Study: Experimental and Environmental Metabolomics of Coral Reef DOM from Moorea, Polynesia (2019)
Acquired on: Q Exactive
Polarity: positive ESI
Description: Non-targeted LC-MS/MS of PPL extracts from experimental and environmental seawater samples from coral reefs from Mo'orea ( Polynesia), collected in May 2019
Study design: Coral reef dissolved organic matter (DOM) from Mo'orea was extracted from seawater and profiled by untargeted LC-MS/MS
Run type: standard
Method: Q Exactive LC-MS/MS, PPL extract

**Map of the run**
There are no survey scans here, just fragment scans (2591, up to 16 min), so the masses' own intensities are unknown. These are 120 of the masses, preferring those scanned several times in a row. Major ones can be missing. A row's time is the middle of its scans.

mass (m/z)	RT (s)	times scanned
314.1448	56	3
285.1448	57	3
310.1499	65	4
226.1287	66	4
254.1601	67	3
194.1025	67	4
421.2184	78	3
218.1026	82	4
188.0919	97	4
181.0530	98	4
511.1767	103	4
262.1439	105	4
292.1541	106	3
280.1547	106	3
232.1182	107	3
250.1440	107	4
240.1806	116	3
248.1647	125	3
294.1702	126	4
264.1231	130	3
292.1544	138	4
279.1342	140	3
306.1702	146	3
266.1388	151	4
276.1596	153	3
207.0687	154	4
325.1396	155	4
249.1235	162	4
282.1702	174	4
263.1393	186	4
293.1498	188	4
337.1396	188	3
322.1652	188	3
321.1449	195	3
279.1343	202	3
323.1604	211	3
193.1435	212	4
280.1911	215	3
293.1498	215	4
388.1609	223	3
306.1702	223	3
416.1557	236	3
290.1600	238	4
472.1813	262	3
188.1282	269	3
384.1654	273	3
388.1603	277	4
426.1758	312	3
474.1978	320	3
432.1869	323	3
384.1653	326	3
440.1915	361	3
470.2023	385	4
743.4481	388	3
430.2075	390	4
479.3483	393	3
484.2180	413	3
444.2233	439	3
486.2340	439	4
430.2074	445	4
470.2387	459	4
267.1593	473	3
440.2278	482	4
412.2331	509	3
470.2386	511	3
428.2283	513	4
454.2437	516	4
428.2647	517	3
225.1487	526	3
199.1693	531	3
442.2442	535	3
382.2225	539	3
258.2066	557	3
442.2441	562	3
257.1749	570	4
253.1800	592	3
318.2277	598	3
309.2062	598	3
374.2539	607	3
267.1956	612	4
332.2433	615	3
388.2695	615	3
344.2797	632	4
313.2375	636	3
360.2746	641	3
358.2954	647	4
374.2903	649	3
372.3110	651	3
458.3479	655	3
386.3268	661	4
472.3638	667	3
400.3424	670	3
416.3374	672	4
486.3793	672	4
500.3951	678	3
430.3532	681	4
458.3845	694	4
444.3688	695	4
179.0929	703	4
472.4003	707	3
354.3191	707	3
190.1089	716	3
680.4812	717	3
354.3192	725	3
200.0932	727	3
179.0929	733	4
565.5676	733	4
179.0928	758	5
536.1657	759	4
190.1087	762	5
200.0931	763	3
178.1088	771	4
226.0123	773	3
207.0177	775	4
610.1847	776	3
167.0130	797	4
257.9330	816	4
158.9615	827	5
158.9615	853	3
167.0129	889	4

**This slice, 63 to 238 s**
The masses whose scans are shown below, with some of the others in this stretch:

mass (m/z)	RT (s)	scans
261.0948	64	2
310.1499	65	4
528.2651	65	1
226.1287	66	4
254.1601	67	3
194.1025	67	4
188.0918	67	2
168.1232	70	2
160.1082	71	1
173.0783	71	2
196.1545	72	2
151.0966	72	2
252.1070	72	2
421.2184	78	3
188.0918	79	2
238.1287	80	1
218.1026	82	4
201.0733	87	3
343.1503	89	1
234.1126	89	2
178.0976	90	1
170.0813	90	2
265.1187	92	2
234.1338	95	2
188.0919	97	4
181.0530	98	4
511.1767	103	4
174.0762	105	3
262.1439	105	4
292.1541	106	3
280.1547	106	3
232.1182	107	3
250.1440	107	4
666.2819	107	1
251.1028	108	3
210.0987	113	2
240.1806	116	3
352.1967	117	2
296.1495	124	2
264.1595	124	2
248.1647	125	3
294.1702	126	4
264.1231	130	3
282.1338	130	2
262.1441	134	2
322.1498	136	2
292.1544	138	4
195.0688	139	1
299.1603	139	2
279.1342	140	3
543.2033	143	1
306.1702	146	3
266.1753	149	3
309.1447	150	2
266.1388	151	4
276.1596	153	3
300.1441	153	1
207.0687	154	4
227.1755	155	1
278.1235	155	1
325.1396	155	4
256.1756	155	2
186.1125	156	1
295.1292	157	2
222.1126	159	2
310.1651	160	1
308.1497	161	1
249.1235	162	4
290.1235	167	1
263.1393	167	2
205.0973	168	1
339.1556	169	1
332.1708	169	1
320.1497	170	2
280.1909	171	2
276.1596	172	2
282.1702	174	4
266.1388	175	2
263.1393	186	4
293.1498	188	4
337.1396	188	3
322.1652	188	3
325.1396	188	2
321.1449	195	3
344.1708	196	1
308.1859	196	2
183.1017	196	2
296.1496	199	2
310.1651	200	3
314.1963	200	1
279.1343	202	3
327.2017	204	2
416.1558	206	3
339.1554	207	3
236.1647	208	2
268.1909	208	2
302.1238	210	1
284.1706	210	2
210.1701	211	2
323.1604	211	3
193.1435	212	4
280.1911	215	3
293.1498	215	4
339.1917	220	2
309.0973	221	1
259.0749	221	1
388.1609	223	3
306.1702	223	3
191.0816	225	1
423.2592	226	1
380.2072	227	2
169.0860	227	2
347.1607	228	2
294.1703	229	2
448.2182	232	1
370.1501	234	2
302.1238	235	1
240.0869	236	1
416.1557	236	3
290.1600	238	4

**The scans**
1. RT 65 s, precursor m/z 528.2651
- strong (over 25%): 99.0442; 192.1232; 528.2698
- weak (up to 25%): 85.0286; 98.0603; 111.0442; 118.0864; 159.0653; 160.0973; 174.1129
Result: Likely formula C22H41NO13 ([M+H]+, ion C22H42NO13+). Confidence 0.93. Class: Organooxygen compounds.
Peaks: 528.2698 = C22H42NO13+ precursor; 192.1232 = C8H18NO4+; 174.1129 = C8H16NO3+; 160.0973 = C7H14NO3+; 159.0653 = C7H11O4+; 118.0864 = C5H12NO2+; 111.0442 = C6H7O2+; 99.0442 = C5H7O2+; 98.0603 = C5H8NO+; 85.0286 = C4H5O2+

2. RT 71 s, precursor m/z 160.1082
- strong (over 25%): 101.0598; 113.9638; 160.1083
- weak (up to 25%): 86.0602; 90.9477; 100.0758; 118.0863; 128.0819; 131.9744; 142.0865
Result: Likely formula C6H13N3O2 ([M+H]+, ion C6H14N3O2+). Confidence 0.98. Class: Carboxylic acids and derivatives.
Peaks: 160.1083 = C6H14N3O2+ precursor; 128.0819 = C5H10N3O+; 118.0863 = C5H12NO2+; 101.0598 = C5H9O2+; 100.0758 = C5H10NO+; 86.0602 = C4H8NO+
Ranked candidates for C6H13N3O2 [M+H]+: Guanidinobutyric acid methyl ester, COC(=O)CCCNC(=N)N 37%; delta-guanidinovaleric acid, N=C(N)NCCCCC(=O)O 7%; not listed 56%

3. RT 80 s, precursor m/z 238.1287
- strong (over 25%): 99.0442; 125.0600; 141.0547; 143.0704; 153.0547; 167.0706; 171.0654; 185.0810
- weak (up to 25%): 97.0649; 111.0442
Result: Likely formula C9H16O6 ([M+NH4]+, ion C9H20NO6+). Confidence 0.96.
Peaks: 185.0810 = C9H13O4+; 171.0654 = C8H11O4+; 167.0706 = C9H11O3+; 153.0547 = C8H9O3+; 143.0704 = C7H11O3+; 141.0547 = C7H9O3+; 125.0600 = C7H9O2+; 111.0442 = C6H7O2+; 99.0442 = C5H7O2+; 97.0649 = C6H9O+

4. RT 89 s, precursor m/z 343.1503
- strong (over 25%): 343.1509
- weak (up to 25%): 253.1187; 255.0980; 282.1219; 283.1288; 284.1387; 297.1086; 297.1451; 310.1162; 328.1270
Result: Likely formula C15H22N2O7 ([M+H]+, ion C15H23N2O7+). Confidence 0.97. Class: Carboxylic acids and derivatives.
Peaks: 343.1509 = C15H23N2O7+ precursor; 328.1270 = C14H20N2O7+•; 310.1162 = C14H18N2O6+•; 297.1451 = C14H21N2O5+; 297.1086 = C13H17N2O6+; 283.1288 = C13H19N2O5+; 282.1219 = C13H18N2O5+•; 255.0980 = C11H15N2O5+; 253.1187 = C12H17N2O4+

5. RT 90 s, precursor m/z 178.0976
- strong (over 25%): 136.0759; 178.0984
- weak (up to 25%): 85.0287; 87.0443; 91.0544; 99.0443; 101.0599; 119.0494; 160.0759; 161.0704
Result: Ion formula C9H12N3O+; adduct and structure open. Confidence 0.99.
Peaks: 178.0984 = C9H12N3O+ precursor; 161.0704 = C9H9N2O+; 136.0759 = C8H10NO+; 119.0494 = C8H7O+; 91.0544 = C7H7+

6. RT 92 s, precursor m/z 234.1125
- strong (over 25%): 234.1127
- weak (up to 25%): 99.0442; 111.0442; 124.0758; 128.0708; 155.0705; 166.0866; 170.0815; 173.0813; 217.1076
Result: Tentative composition C13H16NO3+. Confidence 0.84.
Peaks: 234.1127 = C13H16NO3+ precursor; 170.0815 = C8H12NO3+; 166.0866 = C9H12NO2+; 155.0705 = C8H11O3+; 128.0708 = C6H10NO2+; 124.0758 = C7H10NO+; 111.0442 = C6H7O2+; 99.0442 = C5H7O2+

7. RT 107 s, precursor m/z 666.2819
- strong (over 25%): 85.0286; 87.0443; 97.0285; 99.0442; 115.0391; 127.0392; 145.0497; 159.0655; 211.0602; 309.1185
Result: Likely formula C25H44O19 ([M+NH4]+, ion C25H48NO19+). Confidence 0.98. Class: Organooxygen compounds.
Peaks: 309.1185 = C12H21O9+; 211.0602 = C10H11O5+; 159.0655 = C7H11O4+; 145.0497 = C6H9O4+; 127.0392 = C6H7O3+; 115.0391 = C5H7O3+; 99.0442 = C5H7O2+; 97.0285 = C5H5O2+; 87.0443 = C4H7O2+; 85.0286 = C4H5O2+

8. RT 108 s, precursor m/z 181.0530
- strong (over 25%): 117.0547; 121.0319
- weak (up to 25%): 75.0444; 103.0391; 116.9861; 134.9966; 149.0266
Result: Likely formula C6H12O4S ([M+H]+, ion C6H13O4S+). Confidence 0.80.
Peaks: 149.0266 = C5H9O3S+; 121.0319 = C4H9O2S+; 117.0547 = C5H9O3+; 103.0391 = C4H7O3+; 75.0444 = C3H7O2+

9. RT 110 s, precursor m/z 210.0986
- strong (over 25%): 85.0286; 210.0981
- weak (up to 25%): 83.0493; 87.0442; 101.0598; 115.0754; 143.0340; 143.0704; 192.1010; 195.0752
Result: Likely formula C8H11N5O2 ([M+H]+, ion C8H12N5O2+). Confidence 0.95.
Peaks: 210.0981 = C8H12N5O2+ precursor; 195.0752 = C7H9N5O2+•; 101.0598 = C5H9O2+; 87.0442 = C4H7O2+; 85.0286 = C4H5O2+; 83.0493 = C5H7O+

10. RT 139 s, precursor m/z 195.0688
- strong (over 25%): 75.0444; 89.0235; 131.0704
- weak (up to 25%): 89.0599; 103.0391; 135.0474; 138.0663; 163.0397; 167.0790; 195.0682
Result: Likely formula C7H14O4S ([M+H]+, ion C7H15O4S+). Confidence 0.82.
Peaks: 195.0682 = C7H15O4S+ precursor; 135.0474 = C5H11O2S+; 131.0704 = C6H11O3+; 103.0391 = C4H7O3+; 89.0599 = C4H9O2+; 89.0235 = C3H5O3+; 75.0444 = C3H7O2+

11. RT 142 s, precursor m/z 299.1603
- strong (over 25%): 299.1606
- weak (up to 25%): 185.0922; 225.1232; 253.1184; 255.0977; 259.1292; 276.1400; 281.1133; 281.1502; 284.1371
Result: Likely formula C14H22N2O5 ([M+H]+, ion C14H23N2O5+). Confidence 0.71.
Peaks: 299.1606 = C14H23N2O5+ precursor; 284.1371 = C13H20N2O5+•; 281.1502 = C14H21N2O4+; 259.1292 = C11H19N2O5+; 255.0977 = C11H15N2O5+; 253.1184 = C12H17N2O4+; 225.1232 = C11H17N2O3+; 185.0922 = C8H13N2O3+

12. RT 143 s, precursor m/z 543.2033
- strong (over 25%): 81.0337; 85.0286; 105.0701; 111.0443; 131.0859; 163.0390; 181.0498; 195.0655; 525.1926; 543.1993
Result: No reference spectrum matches. Ranked ion formulas (unconfirmed): C33H27N4O4+, score 0.14. Mass differences fit H2O to 525.1926. By mass alone: 131.0859 C10H11+, 111.0443 C6H7O2+, 105.0701 C8H9+, 85.0286 C4H5O2+, 81.0337 C5H5O+.

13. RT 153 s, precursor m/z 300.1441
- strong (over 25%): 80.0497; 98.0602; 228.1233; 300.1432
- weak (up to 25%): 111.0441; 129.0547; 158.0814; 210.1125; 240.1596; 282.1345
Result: Ion formula C14H22NO6+; adduct and structure open. Confidence 0.98.
Peaks: 300.1432 = C14H22NO6+ precursor; 282.1345 = C14H20NO5+; 228.1233 = C11H18NO4+; 210.1125 = C11H16NO3+; 158.0814 = C7H12NO3+; 129.0547 = C6H9O3+; 111.0441 = C6H7O2+; 98.0602 = C5H8NO+; 80.0497 = C5H6N+

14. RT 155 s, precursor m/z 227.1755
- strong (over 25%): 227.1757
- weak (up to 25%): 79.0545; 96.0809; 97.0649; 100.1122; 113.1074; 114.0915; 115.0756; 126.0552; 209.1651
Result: Ion formula C12H23N2O2+; adduct and structure open. Confidence 1.00.
Peaks: 227.1757 = C12H23N2O2+ precursor; 209.1651 = C12H21N2O+; 114.0915 = C6H12NO+; 113.1074 = C6H13N2+; 100.1122 = C6H14N+; 97.0649 = C6H9O+; 96.0809 = C6H10N+; 79.0545 = C6H7+

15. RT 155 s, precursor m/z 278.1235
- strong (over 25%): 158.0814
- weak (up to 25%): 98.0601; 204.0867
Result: Likely formula C11H19NO7 ([M+H]+, ion C11H20NO7+). Confidence 0.97. Class: Carboxylic acids and derivatives.
Peaks: 204.0867 = C8H14NO5+; 158.0814 = C7H12NO3+

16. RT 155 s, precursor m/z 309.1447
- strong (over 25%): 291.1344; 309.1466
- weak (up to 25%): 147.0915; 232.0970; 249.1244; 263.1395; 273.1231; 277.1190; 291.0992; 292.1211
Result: Ion formula C15H21N2O5+; adduct and structure open. Confidence 1.00.
Peaks: 309.1466 = C15H21N2O5+ precursor; 291.1344 = C15H19N2O4+; 277.1190 = C14H17N2O4+; 273.1231 = C15H17N2O3+; 263.1395 = C14H19N2O3+; 249.1244 = C13H17N2O3+; 232.0970 = C13H14NO3+; 147.0915 = C9H11N2+

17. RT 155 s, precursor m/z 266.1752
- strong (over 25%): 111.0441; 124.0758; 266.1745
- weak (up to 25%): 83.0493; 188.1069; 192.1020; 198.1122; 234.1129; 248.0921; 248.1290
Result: Ion formula C15H24NO3+; adduct and structure open. Confidence 0.99.
Peaks: 266.1745 = C15H24NO3+ precursor; 198.1122 = C10H16NO3+; 192.1020 = C11H14NO2+; 188.1069 = C12H14NO+; 124.0758 = C7H10NO+; 111.0441 = C6H7O2+; 83.0493 = C5H7O+

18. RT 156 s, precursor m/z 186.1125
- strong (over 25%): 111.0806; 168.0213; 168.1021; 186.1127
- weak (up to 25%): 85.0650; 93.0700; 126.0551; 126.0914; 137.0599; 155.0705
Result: Ion formula C9H16NO3+; adduct and structure open. Confidence 1.00.
Peaks: 186.1127 = C9H16NO3+ precursor; 168.1021 = C9H14NO2+; 155.0705 = C8H11O3+; 137.0599 = C8H9O2+; 126.0914 = C7H12NO+; 126.0551 = C6H8NO2+; 111.0806 = C7H11O+; 93.0700 = C7H9+; 85.0650 = C5H9O+

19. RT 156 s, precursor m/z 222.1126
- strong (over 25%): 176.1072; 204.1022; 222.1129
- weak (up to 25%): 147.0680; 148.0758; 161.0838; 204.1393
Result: Likely formula C12H15NO3 ([M+H]+, ion C12H16NO3+). Confidence 0.92.
Peaks: 222.1129 = C12H16NO3+ precursor; 204.1022 = C12H14NO2+; 176.1072 = C11H14NO+; 148.0758 = C9H10NO+; 147.0680 = C9H9NO+•

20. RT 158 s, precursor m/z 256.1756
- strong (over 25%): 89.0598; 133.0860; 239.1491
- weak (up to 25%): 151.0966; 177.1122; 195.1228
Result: C10H22O6, seen as [M+NH4]+; assigned to pentaethylene glycol, OCCOCCOCCOCCOCCO. Confidence 0.91. Class: Organooxygen compounds.
Peaks: 239.1491 = C10H23O6+; 195.1228 = C8H19O5+; 177.1122 = C8H17O4+; 151.0966 = C6H15O4+; 133.0860 = C6H13O3+; 89.0598 = C4H9O2+
Ranked candidates for C10H22O6 [M+NH4]+: pentaethylene glycol, OCCOCCOCCOCCOCCO 91%; not listed 9%

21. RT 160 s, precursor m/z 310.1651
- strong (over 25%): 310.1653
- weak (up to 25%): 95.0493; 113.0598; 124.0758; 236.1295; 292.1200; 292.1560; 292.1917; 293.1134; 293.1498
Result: Ion formula C16H24NO5+; adduct and structure open. This ion alone may not settle the call. Confidence 0.94.
Peaks: 310.1653 = C16H24NO5+ precursor; 124.0758 = C7H10NO+; 113.0598 = C6H9O2+; 95.0493 = C6H7O+

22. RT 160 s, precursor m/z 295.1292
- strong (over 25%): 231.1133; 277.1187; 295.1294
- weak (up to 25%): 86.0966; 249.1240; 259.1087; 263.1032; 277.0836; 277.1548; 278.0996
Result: Ion formula C14H19N2O5+; adduct and structure open. Confidence 1.00.
Peaks: 295.1294 = C14H19N2O5+ precursor; 277.1187 = C14H17N2O4+; 263.1032 = C13H15N2O4+; 259.1087 = C14H15N2O3+; 249.1240 = C13H17N2O3+; 231.1133 = C13H15N2O2+; 86.0966 = C5H12N+

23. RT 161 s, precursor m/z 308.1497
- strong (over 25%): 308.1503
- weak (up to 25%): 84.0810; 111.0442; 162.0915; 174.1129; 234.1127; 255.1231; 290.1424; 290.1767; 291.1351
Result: Ion formula C16H22NO5+; adduct and structure open. Confidence 0.99.
Peaks: 308.1503 = C16H22NO5+ precursor; 255.1231 = C13H19O5+; 234.1127 = C13H16NO3+; 174.1129 = C8H16NO3+; 162.0915 = C10H12NO+; 111.0442 = C6H7O2+; 84.0810 = C5H10N+

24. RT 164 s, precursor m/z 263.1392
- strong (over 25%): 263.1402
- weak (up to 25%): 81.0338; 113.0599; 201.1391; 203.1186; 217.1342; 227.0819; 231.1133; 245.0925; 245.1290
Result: Ion formula C14H19N2O3+; adduct and structure open. Confidence 0.99.
Peaks: 263.1402 = C14H19N2O3+ precursor; 245.1290 = C14H17N2O2+; 231.1133 = C13H15N2O2+; 217.1342 = C13H17N2O+; 203.1186 = C12H15N2O+; 201.1391 = C13H17N2+; 113.0599 = C6H9O2+; 81.0338 = C5H5O+

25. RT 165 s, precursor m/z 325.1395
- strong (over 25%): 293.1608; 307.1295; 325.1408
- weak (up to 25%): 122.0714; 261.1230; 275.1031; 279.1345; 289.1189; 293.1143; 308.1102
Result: Ion formula C15H21N2O6+; adduct and structure open. Confidence 0.99.
Peaks: 325.1408 = C15H21N2O6+ precursor; 307.1295 = C15H19N2O5+; 293.1143 = C14H17N2O5+; 289.1189 = C15H17N2O4+; 279.1345 = C14H19N2O4+; 275.1031 = C14H15N2O4+; 261.1230 = C14H17N2O3+

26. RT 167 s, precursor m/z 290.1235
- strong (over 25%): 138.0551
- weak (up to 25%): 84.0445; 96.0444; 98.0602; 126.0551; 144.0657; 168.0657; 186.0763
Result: Ion formula C12H20NO7+; adduct and structure open. Confidence 1.00. Class: Organooxygen compounds.
Peaks: 186.0763 = C8H12NO4+; 168.0657 = C8H10NO3+; 144.0657 = C6H10NO3+; 138.0551 = C7H8NO2+; 126.0551 = C6H8NO2+; 98.0602 = C5H8NO+; 96.0444 = C5H6NO+

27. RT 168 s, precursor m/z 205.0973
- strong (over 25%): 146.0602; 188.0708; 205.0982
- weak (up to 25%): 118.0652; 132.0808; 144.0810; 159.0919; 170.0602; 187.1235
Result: Putatively Tryptophan (C11H12N2O2, [M+H]+): c1cccc2c(CC(N)C(=O)O)c[nH]c12 The isomer O=C(O)CNCc1c[nH]c2ccccc12 fits about as well. Class: Indoles and derivatives.
Peaks: 205.0982 = C11H13N2O2+ precursor; 188.0708 = C11H10NO2+; 170.0602 = C11H8NO+; 159.0919 = C10H11N2+; 146.0602 = C9H8NO+; 144.0810 = C10H10N+; 132.0808 = C9H10N+; 118.0652 = C8H8N+

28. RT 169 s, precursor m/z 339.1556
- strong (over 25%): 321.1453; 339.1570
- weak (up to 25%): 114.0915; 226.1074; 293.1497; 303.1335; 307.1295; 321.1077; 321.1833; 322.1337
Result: Ion formula C16H23N2O6+; adduct and structure open. Confidence 0.97.
Peaks: 339.1570 = C16H23N2O6+ precursor; 321.1453 = C16H21N2O5+; 307.1295 = C15H19N2O5+; 303.1335 = C16H19N2O4+; 293.1497 = C15H21N2O4+; 226.1074 = C11H16NO4+; 114.0915 = C6H12NO+

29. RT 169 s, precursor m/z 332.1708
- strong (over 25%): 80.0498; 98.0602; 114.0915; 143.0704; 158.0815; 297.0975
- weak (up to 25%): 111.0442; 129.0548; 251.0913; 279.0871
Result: Ion formula C15H26NO7+; adduct and structure open. Confidence 0.97.
Peaks: 251.0913 = C13H15O5+; 158.0815 = C7H12NO3+; 143.0704 = C7H11O3+; 129.0548 = C6H9O3+; 114.0915 = C6H12NO+; 111.0442 = C6H7O2+; 98.0602 = C5H8NO+; 80.0498 = C5H6N+

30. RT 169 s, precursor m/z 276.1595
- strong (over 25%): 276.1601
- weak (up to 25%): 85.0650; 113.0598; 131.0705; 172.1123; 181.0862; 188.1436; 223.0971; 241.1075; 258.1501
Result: Ion formula C16H22NO3+; adduct and structure open. Confidence 0.99.
Peaks: 276.1601 = C16H22NO3+ precursor; 258.1501 = C16H20NO2+; 188.1436 = C13H18N+; 181.0862 = C10H13O3+; 172.1123 = C12H14N+; 131.0705 = C6H11O3+; 113.0598 = C6H9O2+; 85.0650 = C5H9O+

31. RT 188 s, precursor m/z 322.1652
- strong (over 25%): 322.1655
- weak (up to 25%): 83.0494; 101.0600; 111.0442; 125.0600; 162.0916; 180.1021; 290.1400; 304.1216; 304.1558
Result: Ion formula C17H24NO5+; adduct and structure open. Confidence 0.97.
Peaks: 322.1655 = C17H24NO5+ precursor; 290.1400 = C16H20NO4+; 180.1021 = C10H14NO2+; 162.0916 = C10H12NO+; 125.0600 = C7H9O2+; 111.0442 = C6H7O2+; 101.0600 = C5H9O2+; 83.0494 = C5H7O+

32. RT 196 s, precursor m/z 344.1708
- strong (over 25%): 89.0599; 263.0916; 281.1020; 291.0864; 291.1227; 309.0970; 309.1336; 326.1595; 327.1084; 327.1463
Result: Ion formula C16H26NO7+; adduct and structure open. Confidence 0.99.
Peaks: 326.1595 = C16H24NO6+; 309.1336 = C16H21O6+; 291.1227 = C16H19O5+; 281.1020 = C14H17O6+; 263.0916 = C14H15O5+; 89.0599 = C4H9O2+

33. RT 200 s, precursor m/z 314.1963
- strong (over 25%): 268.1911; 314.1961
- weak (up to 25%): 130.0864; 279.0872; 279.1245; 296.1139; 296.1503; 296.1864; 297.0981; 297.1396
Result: Likely formula C16H27NO5 ([M+H]+, ion C16H28NO5+). Confidence 0.82.
Peaks: 314.1961 = C16H28NO5+ precursor; 296.1864 = C16H26NO4+; 268.1911 = C15H26NO3+; 130.0864 = C6H12NO2+

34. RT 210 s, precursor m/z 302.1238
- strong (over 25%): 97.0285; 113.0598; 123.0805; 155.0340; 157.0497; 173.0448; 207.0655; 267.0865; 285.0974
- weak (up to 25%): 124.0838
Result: Ion formula C13H20NO7+; adduct and structure open. Confidence 1.00.
Peaks: 285.0974 = C13H17O7+; 267.0865 = C13H15O6+; 207.0655 = C11H11O4+; 173.0448 = C7H9O5+; 157.0497 = C7H9O4+; 155.0340 = C7H7O4+; 123.0805 = C8H11O+; 113.0598 = C6H9O2+; 97.0285 = C5H5O2+

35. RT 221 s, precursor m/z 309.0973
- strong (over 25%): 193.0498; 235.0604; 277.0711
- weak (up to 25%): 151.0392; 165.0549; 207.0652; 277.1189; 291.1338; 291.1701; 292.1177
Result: Likely formula C15H16O7 ([M+H]+, ion C15H17O7+). Confidence 0.98.
Peaks: 277.0711 = C14H13O6+; 235.0604 = C12H11O5+; 207.0652 = C11H11O4+; 193.0498 = C10H9O4+; 165.0549 = C9H9O3+; 151.0392 = C8H7O3+

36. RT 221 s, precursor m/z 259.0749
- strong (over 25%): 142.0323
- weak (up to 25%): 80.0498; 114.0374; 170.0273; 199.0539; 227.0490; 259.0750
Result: Likely formula C10H14N2O4S ([M+H]+, ion C10H15N2O4S+). Confidence 0.97. Class: Carboxylic acids and derivatives.
Peaks: 259.0750 = C10H15N2O4S+ precursor; 227.0490 = C9H11N2O3S+; 199.0539 = C8H11N2O2S+; 170.0273 = C7H8NO2S+; 142.0323 = C6H8NOS+; 114.0374 = C5H8NS+; 80.0498 = C5H6N+

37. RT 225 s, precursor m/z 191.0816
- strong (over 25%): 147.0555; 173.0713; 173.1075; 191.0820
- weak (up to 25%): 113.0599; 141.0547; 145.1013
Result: Likely formula C10H10N2O2 ([M+H]+, ion C10H11N2O2+). Confidence 0.86.
Peaks: 191.0820 = C10H11N2O2+ precursor; 173.0713 = C10H9N2O+; 147.0555 = C8H7N2O+; 113.0599 = C6H9O2+
Ranked candidates for C10H10N2O2 [M+H]+: 3-(2-Hydroxyethyl)quinazolin-4(3H)-one, O=c1c2ccccc2ncn1CCO 10%; 2-[(1S)-1-hydroxyethyl]-1H-quinazolin-4-one, CC(O)c1nc(O)c2ccccc2n1 5%; not listed 85%

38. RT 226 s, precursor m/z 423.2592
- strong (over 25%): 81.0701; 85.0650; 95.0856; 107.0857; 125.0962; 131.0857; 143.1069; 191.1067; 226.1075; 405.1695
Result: Tentative composition C20H39O9+. Confidence 0.75.
Peaks: 191.1067 = C12H15O2+; 143.1069 = C8H15O2+; 131.0857 = C10H11+; 125.0962 = C8H13O+; 107.0857 = C8H11+; 95.0856 = C7H11+; 85.0650 = C5H9O+; 81.0701 = C6H9+

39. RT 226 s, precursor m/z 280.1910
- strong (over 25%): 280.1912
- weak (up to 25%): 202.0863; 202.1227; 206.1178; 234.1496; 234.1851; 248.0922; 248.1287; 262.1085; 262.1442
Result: Tentative composition C16H26NO3+.

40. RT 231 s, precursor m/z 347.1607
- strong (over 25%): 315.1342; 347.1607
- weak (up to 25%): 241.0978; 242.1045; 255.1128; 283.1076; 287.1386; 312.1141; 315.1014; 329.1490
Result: Likely formula C18H22N2O5 ([M+H]+, ion C18H23N2O5+). Confidence 0.91.
Peaks: 347.1607 = C18H23N2O5+ precursor; 329.1490 = C18H21N2O4+; 315.1342 = C17H19N2O4+; 287.1386 = C16H19N2O3+; 283.1076 = C16H15N2O3+; 255.1128 = C15H15N2O2+; 241.0978 = C14H13N2O2+

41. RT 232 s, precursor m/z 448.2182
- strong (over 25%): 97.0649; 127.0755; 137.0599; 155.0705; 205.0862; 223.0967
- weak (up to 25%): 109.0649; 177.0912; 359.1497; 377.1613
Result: Likely formula C20H30O10 ([M+NH4]+, ion C20H34NO10+). Confidence 0.97.
Peaks: 359.1497 = C20H23O6+; 223.0967 = C12H15O4+; 205.0862 = C12H13O3+; 177.0912 = C11H13O2+; 155.0705 = C8H11O3+; 137.0599 = C8H9O2+; 127.0755 = C7H11O2+; 109.0649 = C7H9O+; 97.0649 = C6H9O+

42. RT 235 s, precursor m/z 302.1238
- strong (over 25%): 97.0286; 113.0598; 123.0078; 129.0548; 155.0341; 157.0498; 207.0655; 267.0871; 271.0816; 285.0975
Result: Likely formula C13H16O7 ([M+NH4]+, ion C13H20NO7+). Confidence 0.99.
Peaks: 285.0975 = C13H17O7+; 271.0816 = C12H15O7+; 267.0871 = C13H15O6+; 207.0655 = C11H11O4+; 157.0498 = C7H9O4+; 155.0341 = C7H7O4+; 129.0548 = C6H9O3+; 113.0598 = C6H9O2+; 97.0286 = C5H5O2+

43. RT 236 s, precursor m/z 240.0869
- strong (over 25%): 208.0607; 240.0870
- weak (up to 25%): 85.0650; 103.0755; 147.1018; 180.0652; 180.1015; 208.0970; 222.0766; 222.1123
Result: Ion formula C11H14NO5+; adduct and structure open. Confidence 1.00.
Peaks: 240.0870 = C11H14NO5+ precursor; 222.0766 = C11H12NO4+; 208.0607 = C10H10NO4+; 180.0652 = C9H10NO3+; 103.0755 = C5H11O2+; 85.0650 = C5H9O+

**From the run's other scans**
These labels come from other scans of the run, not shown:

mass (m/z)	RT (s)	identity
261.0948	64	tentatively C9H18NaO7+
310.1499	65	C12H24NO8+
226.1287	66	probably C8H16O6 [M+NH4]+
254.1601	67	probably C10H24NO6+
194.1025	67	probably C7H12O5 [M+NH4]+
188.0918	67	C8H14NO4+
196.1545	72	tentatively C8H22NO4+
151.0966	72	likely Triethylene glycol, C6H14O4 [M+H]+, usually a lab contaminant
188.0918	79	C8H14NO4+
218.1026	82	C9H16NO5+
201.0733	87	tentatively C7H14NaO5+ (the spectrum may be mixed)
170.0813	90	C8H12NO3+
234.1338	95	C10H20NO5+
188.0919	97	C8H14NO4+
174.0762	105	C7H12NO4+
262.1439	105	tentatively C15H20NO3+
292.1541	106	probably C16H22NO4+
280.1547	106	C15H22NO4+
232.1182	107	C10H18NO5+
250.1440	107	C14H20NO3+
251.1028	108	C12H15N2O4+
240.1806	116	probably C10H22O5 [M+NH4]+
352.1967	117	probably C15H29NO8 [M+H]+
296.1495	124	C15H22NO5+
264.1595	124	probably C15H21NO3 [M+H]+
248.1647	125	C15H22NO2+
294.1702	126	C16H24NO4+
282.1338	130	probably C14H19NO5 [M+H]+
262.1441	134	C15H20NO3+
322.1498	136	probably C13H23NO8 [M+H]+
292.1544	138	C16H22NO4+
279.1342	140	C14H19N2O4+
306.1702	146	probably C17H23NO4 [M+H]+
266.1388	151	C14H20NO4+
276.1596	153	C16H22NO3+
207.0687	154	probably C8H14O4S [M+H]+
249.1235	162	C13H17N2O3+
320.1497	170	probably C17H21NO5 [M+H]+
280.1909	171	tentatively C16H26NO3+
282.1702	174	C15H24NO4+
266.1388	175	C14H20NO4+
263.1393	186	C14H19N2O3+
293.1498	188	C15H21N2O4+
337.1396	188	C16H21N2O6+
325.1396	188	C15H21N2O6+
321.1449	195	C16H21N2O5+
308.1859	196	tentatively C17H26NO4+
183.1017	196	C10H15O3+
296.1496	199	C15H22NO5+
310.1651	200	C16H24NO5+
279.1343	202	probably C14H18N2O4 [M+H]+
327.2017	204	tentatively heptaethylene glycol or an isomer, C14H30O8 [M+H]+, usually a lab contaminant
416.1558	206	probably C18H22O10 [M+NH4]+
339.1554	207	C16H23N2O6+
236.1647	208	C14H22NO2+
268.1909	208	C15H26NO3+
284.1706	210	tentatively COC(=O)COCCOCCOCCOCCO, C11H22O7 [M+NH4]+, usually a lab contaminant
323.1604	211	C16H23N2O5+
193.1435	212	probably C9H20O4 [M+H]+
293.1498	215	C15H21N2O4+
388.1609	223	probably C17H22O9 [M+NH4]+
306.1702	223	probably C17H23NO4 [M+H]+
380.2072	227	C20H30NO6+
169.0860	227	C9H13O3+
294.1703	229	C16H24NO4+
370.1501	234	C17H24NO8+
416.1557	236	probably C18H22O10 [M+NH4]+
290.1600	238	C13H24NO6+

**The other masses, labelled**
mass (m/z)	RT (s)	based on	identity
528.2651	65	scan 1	probably C22H41NO13 [M+H]+
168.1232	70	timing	probably [M+NH4]+ of the molecule that gives 151.0966 (likely Triethylene glycol), usually a lab contaminant
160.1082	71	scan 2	probably C6H13N3O2 [M+H]+
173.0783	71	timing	probably [M+Na]+ of the molecule that gives 151.0966 (likely Triethylene glycol), usually a lab contaminant
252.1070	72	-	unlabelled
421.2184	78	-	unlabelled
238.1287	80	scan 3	probably C9H16O6 [M+NH4]+
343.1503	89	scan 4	probably C15H22N2O7 [M+H]+
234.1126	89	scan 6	tentatively C13H16NO3+
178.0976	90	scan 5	C9H12N3O+
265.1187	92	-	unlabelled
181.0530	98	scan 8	probably C6H12O4S [M+H]+
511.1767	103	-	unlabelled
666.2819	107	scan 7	probably C25H44O19 [M+NH4]+
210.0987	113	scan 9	probably C8H11N5O2 [M+H]+
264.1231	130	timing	probably [M+H-H2O]+ of the molecule that gives 282.1338 (C14H19NO5)
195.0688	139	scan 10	probably C7H14O4S [M+H]+
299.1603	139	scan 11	probably C14H22N2O5 [M+H]+
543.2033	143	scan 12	unlabelled
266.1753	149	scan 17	C15H24NO3+
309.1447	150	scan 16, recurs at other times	C15H21N2O5+ (perhaps background, or a peak's tail)
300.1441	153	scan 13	C14H22NO6+
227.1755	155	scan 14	C12H23N2O2+
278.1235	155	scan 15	probably C11H19NO7 [M+H]+
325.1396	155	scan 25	C15H21N2O6+
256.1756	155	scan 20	pentaethylene glycol, C10H22O6 [M+NH4]+, usually a lab contaminant
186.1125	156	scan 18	C9H16NO3+
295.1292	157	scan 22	C14H19N2O5+
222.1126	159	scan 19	probably C12H15NO3 [M+H]+
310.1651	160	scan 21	probably C16H24NO5+
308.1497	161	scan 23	C16H22NO5+
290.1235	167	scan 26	C12H20NO7+
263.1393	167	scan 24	C14H19N2O3+
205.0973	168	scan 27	putatively Tryptophan or an isomer, C11H12N2O2 [M+H]+
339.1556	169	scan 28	C16H23N2O6+
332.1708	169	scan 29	C15H26NO7+
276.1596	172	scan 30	C16H22NO3+
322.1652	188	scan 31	C17H24NO5+
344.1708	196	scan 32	C16H26NO7+
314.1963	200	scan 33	probably C16H27NO5 [M+H]+
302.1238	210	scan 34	C13H20NO7+
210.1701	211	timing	probably [M+NH4]+ of the molecule that gives 193.1435 (C9H20O4)
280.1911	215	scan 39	tentatively C16H26NO3+
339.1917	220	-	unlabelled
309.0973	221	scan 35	probably C15H16O7 [M+H]+
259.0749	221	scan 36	probably C10H14N2O4S [M+H]+
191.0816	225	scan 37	probably C10H10N2O2 [M+H]+
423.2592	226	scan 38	tentatively C20H39O9+
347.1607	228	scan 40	probably C18H22N2O5 [M+H]+
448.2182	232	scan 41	probably C20H30O10 [M+NH4]+
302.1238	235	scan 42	probably C13H16O7 [M+NH4]+
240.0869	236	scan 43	C11H14NO5+

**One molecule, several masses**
- At 72 s, 3 masses probably come from one molecule, likely Triethylene glycol (C6H14O4), usually a lab contaminant: 151.0966 [M+H]+, 173.0783 [M+Na]+ and 168.1232 [M+NH4]+.
- At 130 s, 2 masses probably come from one molecule, C14H19NO5: 282.1338 [M+H]+ and 264.1231 [M+H-H2O]+.
- At 212 s, 2 masses probably come from one molecule, C9H20O4: 193.1435 [M+H]+ and 210.1701 [M+NH4]+.